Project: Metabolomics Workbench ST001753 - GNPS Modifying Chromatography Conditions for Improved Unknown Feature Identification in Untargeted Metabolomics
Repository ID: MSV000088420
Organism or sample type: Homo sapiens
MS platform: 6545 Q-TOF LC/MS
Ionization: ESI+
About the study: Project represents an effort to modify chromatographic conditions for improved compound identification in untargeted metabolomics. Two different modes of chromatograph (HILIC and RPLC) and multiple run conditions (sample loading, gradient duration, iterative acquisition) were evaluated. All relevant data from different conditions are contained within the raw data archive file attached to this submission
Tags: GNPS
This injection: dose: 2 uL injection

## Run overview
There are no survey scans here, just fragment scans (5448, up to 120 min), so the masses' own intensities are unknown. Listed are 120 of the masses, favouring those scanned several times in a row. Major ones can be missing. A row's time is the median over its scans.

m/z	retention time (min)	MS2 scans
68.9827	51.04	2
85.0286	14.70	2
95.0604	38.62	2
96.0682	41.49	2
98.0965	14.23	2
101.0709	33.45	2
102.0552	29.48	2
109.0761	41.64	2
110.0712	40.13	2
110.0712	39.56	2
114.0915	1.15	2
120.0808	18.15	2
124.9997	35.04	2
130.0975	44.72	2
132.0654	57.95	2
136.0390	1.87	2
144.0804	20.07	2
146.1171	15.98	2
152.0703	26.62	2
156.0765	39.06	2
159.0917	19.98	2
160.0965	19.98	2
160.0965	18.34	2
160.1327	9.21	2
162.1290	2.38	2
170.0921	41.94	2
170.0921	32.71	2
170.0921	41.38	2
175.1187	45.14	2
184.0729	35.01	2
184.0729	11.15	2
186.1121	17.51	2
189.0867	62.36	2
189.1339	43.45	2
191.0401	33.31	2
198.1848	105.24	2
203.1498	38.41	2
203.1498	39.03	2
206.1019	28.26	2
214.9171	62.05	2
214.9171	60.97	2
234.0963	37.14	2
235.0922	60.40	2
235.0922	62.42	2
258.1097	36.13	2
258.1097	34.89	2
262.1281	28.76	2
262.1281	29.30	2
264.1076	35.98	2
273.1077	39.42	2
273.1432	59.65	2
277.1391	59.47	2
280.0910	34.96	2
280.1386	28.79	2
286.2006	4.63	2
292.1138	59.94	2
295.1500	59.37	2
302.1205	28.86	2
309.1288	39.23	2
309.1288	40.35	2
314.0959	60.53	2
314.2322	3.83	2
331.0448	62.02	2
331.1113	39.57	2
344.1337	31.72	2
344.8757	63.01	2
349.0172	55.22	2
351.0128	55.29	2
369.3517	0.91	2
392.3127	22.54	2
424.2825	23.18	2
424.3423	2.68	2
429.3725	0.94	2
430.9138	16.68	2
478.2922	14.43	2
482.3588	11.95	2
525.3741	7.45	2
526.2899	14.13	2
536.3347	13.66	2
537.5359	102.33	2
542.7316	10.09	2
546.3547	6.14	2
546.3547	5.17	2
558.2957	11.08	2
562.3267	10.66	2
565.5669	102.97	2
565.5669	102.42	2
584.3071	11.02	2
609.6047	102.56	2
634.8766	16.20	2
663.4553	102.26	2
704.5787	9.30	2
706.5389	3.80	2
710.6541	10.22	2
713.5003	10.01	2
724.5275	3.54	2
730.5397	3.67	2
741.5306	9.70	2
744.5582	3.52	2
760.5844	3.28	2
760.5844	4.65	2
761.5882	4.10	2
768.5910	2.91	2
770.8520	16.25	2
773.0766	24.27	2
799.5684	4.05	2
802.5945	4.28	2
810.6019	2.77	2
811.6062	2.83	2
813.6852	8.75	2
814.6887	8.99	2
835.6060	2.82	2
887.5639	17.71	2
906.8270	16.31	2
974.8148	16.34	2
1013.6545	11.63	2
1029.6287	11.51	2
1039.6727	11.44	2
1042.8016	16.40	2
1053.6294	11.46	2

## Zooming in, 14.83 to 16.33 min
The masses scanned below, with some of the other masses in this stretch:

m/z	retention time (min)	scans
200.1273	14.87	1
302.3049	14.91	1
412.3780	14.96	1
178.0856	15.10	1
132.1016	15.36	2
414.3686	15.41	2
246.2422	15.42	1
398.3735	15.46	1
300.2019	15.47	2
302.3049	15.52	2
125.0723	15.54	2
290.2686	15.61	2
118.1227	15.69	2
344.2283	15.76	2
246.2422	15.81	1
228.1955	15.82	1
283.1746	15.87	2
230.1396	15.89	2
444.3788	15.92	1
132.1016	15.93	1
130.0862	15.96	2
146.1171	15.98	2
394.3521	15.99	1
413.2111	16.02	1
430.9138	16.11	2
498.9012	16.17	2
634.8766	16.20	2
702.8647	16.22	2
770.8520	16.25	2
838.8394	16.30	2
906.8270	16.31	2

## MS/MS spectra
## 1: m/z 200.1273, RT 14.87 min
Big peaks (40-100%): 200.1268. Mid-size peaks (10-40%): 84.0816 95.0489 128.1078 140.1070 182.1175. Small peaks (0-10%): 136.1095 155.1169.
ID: Ion formula C10H18NO3+; adduct and structure open.
Peaks: 84.0816 C5H10N+ | 95.0489 C6H7O+ | 140.1070 C8H14NO+ (loss of C2H4O2) | 182.1175 C10H16NO2+ (loss of H2O) | 200.1268 C10H18NO3+ (precursor)

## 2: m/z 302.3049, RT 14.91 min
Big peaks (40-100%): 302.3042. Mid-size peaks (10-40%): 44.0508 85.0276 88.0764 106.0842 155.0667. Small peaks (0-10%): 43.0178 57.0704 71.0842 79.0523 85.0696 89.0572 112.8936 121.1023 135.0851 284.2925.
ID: Ion formula C18H40NO2+; adduct and structure open.

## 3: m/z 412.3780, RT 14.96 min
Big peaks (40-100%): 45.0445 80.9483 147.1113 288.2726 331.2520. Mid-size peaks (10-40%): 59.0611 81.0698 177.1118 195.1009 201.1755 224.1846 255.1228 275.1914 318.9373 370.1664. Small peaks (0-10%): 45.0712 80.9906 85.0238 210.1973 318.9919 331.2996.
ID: Low-mass fragments fit 81.0698 C6H9+, 59.0611 C2H7N2+.

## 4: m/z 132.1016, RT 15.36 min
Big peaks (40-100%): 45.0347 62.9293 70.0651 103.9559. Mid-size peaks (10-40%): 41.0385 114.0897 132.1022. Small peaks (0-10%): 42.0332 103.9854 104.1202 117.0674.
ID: [M+H]+ of C6H13NO2; a weak lead is 4-(2-Hydroxyethyl)morpholine, OCCN1CCOCC1 or something close to it.

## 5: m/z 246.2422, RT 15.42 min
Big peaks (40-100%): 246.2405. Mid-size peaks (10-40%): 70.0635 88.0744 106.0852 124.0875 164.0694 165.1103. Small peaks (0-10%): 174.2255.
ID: Ion formula probably C14H32NO2+.

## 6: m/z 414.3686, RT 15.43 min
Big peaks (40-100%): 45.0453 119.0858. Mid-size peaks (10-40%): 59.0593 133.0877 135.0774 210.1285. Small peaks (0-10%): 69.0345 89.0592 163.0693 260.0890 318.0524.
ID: Tentative formulas, best first: C23H48N3O3+ 0.54. Top candidate: [M+H]+ of C23H47N3O3. Under C23H48N3O3+: assigned ions: 119.0858 C9H11+, 59.0593 C2H7N2+.

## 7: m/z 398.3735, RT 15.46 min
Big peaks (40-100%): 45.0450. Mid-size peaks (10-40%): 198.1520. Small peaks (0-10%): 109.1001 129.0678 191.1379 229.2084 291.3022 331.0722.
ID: Tentative formulas, best first: C23H48N3O2+ 0.23.

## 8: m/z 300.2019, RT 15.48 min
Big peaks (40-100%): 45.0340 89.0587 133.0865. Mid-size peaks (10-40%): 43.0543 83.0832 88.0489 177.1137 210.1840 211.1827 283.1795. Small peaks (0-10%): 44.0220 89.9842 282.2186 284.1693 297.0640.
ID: Likely Hexaethylene glycol, OCCOCCOCCOCCOCCOCCO (C12H26O7, [M+NH4]+).
Peaks: 43.0543 C3H7+ | 45.0340 C2H5O+ | 89.0587 C4H9O2+ (*CCOCCO) | 133.0865 C6H13O3+ (*CCOCCOCCO)
Possible structures for C12H26O7 [M+NH4]+ (probability): Hexaethylene glycol, OCCOCCOCCOCCOCCOCCO 0.87 | something else 0.13

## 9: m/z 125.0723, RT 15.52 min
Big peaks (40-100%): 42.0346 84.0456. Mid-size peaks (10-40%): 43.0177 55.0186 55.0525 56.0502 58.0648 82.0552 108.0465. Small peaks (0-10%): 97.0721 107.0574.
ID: Mass differences fit NH3 to 108.0465. Low-mass fragments fit 58.0648 C3H8N+, 56.0502 C3H6N+, 55.0186 C3H3O+, 43.0177 C2H3O+, 42.0346 C2H4N+.

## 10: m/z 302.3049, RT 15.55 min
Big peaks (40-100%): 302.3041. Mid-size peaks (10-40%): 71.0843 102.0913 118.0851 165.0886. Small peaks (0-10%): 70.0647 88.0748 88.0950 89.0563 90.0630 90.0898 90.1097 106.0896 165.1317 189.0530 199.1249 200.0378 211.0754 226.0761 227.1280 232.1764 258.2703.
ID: Ion formula C18H40NO2+; adduct and structure open.

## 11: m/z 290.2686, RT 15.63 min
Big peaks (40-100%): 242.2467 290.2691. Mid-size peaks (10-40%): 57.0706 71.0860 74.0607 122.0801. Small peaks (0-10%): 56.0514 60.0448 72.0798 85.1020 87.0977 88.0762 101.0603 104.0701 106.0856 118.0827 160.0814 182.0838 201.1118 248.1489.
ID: [M+H]+ of C16H35NO3; a weak lead is N,N-bis(2-hydroxyethyl)dodecan-1-amine oxide, CCCCCCCCCCCC[N+]([O-])(CCO)CCO or something close to it. Class: Organonitrogen compounds.
Peaks: 57.0706 C4H9+ | 60.0448 C2H6NO+ | 71.0860 C5H11+ | 72.0798 C4H10N+ | 74.0607 C3H8NO+ | 85.1020 C6H13+ | 88.0762 C4H10NO+ | 101.0603 C5H9O2+ | 106.0856 C4H12NO2+ | 122.0801 C4H12NO3+ | 242.2467 C15H32NO+ (loss of CH4O2) | 290.2691 C16H36NO3+ (precursor)
Possible structures for C16H35NO3 [M+H]+ (probability): N,N-bis(2-hydroxyethyl)dodecan-1-amine oxide, CCCCCCCCCCCC[N+]([O-])(CCO)CCO 0.29 | something else 0.71

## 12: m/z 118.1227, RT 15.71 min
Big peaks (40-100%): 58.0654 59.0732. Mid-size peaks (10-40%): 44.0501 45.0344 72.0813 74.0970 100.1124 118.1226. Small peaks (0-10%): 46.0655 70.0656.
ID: Likely N,N-Diethylethanolamine, CCN(CC)CCO (C6H15NO, [M+H]+). Class: Organonitrogen compounds.
Peaks: 44.0501 C2H6N+ (loss of C4H10O) | 45.0344 C2H5O+ (loss of C4H11N) | 58.0654 C3H8N+ (loss of C3H8O) | 72.0813 C4H10N+ (loss of C2H6O) | 74.0970 C4H12N+ (loss of C2H4O) | 100.1124 C6H14N+ (loss of H2O) | 118.1226 C6H16NO+ (precursor)
Possible structures for C6H15NO [M+H]+ (probability): N,N-Diethylethanolamine, CCN(CC)CCO 0.80 | something else 0.20

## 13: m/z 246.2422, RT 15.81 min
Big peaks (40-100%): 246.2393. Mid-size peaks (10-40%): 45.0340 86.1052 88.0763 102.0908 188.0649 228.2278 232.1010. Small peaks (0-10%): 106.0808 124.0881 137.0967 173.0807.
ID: Low-mass fragments fit 88.0763 C4H10NO+, 45.0340 C2H5O+.

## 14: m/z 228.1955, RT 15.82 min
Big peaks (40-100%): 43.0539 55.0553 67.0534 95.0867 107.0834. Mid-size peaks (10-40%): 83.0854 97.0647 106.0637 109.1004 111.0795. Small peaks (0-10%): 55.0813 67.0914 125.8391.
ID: Ion formula C13H26NO2+; adduct and structure open.

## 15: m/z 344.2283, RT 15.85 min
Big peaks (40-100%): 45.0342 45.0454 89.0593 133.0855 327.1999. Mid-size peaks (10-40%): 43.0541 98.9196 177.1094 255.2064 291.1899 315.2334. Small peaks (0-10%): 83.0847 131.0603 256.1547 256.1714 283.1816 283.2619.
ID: Ion formula C14H34NO8+; adduct and structure open. Class: Organooxygen compounds.
Peaks: 43.0541 C3H7+ | 45.0342 C2H5O+ | 83.0847 C6H11+ | 89.0593 C4H9O2+ | 133.0855 C6H13O3+ | 256.1547 C13H22NO4+ | 327.1999 C14H31O8+ (loss of NH3)

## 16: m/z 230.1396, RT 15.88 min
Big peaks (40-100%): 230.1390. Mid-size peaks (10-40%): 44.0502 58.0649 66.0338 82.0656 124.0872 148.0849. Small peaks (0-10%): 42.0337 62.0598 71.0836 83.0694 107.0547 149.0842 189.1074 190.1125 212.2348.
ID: Ion formula C12H16N5+; adduct and structure open. Class: Diazines. This scan alone may not settle the call.
Peaks: 42.0337 C2H4N+ | 44.0502 C2H6N+ | 58.0649 C3H8N+ | 66.0338 C4H4N+ | 82.0656 C5H8N+ | 124.0872 C6H10N3+ | 230.1390 C12H16N5+ (precursor)

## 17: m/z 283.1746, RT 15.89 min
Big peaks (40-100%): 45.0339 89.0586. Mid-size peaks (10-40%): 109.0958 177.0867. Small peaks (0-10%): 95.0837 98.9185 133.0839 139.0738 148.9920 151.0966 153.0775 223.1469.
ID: Ion formula probably C12H27O7+. Another ion of the same compound would help confirm this.
Peaks: 45.0339 C2H5O+ | 89.0586 C4H9O2+ | 151.0966 C6H15O4+

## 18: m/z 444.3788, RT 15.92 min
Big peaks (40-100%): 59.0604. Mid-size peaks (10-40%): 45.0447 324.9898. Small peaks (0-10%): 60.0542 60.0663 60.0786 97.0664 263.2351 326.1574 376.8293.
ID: Low-mass fragments fit 59.0604 C2H7N2+. Tentative formulas, best first: C24H50N3O4+ 0.13.

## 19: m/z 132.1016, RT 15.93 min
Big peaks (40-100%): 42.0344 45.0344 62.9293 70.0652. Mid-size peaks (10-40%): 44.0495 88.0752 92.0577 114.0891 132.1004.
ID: Ion formula C6H14NO2+; adduct and structure open. Class: Oxazinanes.
Peaks: 42.0344 C2H4N+ (loss of C4H10O2) | 44.0495 C2H6N+ (loss of C4H8O2) | 45.0344 C2H5O+ (loss of C4H9NO) | 70.0652 C4H8N+ (loss of C2H6O2) | 88.0752 C4H10NO+ (loss of C2H4O) | 132.1004 C6H14NO2+ (precursor)

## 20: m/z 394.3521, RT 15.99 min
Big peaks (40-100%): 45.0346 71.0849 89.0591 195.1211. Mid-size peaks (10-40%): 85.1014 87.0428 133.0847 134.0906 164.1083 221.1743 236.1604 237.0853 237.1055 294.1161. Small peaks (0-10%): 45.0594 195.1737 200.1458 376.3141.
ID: Likely formula C21H44O5 ([M+NH4]+, ion C21H48NO5+).
Peaks: 71.0849 C5H11+ | 85.1014 C6H13+ | 87.0428 C4H7O2+ | 195.1211 C8H19O5+ | 221.1743 C11H25O4+
Possible structures for C21H44O5 [M+NH4]+ (probability): 2-[2-[2-(2-tridecoxyethoxy)ethoxy]ethoxy]ethanol, CCCCCCCCCCCCCOCCOCCOCCOCCO 0.49 | something else 0.51

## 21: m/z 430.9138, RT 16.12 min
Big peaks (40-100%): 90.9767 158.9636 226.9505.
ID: Reads as salt cluster ion.

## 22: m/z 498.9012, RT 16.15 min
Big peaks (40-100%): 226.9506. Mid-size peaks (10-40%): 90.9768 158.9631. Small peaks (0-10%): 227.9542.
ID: Reads as salt cluster ion.

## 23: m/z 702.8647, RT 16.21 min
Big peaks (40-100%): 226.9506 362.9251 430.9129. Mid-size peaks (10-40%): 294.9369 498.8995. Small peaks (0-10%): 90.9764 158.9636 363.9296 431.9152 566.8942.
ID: Reads as salt cluster ion.

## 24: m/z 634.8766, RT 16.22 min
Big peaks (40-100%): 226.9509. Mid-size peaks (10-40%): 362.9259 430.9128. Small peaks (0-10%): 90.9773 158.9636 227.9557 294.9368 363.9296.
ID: Reads as salt cluster ion.

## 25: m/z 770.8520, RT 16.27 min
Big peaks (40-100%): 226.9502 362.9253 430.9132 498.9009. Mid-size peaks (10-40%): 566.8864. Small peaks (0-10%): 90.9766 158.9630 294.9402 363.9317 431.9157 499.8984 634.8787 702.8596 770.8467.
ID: Reads as salt cluster ion.

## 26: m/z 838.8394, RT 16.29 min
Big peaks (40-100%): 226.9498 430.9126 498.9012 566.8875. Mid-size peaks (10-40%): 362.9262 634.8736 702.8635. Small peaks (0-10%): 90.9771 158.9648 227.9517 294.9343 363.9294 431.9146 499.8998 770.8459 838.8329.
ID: Reads as salt cluster ion.

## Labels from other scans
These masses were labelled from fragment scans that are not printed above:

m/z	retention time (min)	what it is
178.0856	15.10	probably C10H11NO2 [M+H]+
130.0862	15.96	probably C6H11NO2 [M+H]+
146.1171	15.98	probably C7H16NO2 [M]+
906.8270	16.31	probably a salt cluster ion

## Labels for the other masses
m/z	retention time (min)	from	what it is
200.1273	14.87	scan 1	C10H18NO3+
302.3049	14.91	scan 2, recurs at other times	probably C18H40NO2+ (perhaps background, or a peak's tail)
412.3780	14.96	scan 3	unassigned
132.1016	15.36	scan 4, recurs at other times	tentatively 4-(2-Hydroxyethyl)morpholine or an isomer, C6H13NO2 [M+H]+, usually a lab contaminant (perhaps background, or a peak's tail)
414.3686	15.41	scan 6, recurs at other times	unassigned (perhaps background, or a peak's tail)
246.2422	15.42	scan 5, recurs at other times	tentatively C14H32NO2+ (perhaps background, or a peak's tail)
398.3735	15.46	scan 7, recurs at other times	unassigned (perhaps background, or a peak's tail)
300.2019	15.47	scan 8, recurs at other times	likely Hexaethylene glycol, C12H26O7 [M+NH4]+, usually a lab contaminant (perhaps background, or a peak's tail)
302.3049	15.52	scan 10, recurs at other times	probably C18H40NO2+ (perhaps background, or a peak's tail)
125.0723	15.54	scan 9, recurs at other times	unassigned (perhaps background, or a peak's tail)
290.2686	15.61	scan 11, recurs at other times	tentatively N,N-bis(2-hydroxyethyl)dodecan-1-amine oxide or an isomer, C16H35NO3 [M+H]+, usually a lab contaminant (perhaps background, or a peak's tail)
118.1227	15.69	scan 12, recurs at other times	likely N,N-Diethylethanolamine, C6H15NO [M+H]+, usually a lab contaminant (perhaps background, or a peak's tail)
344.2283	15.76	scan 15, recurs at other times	C14H34NO8+ (perhaps background, or a peak's tail)
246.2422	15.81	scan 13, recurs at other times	unassigned (perhaps background, or a peak's tail)
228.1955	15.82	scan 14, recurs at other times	probably C13H26NO2+ (perhaps background, or a peak's tail)
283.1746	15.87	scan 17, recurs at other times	tentatively C12H27O7+ (perhaps background, or a peak's tail)
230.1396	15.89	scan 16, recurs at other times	probably C12H16N5+ (perhaps background, or a peak's tail)
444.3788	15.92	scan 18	unassigned
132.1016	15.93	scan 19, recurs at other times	C6H14NO2+ (perhaps background, or a peak's tail)
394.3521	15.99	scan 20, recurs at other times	probably C21H44O5 [M+NH4]+ (perhaps background, or a peak's tail)
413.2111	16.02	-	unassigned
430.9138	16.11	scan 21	probably a salt cluster ion
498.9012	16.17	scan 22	probably a salt cluster ion
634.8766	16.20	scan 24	probably a salt cluster ion
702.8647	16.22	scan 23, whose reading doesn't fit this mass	unassigned
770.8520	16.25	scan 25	probably a salt cluster ion
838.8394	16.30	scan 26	probably a salt cluster ion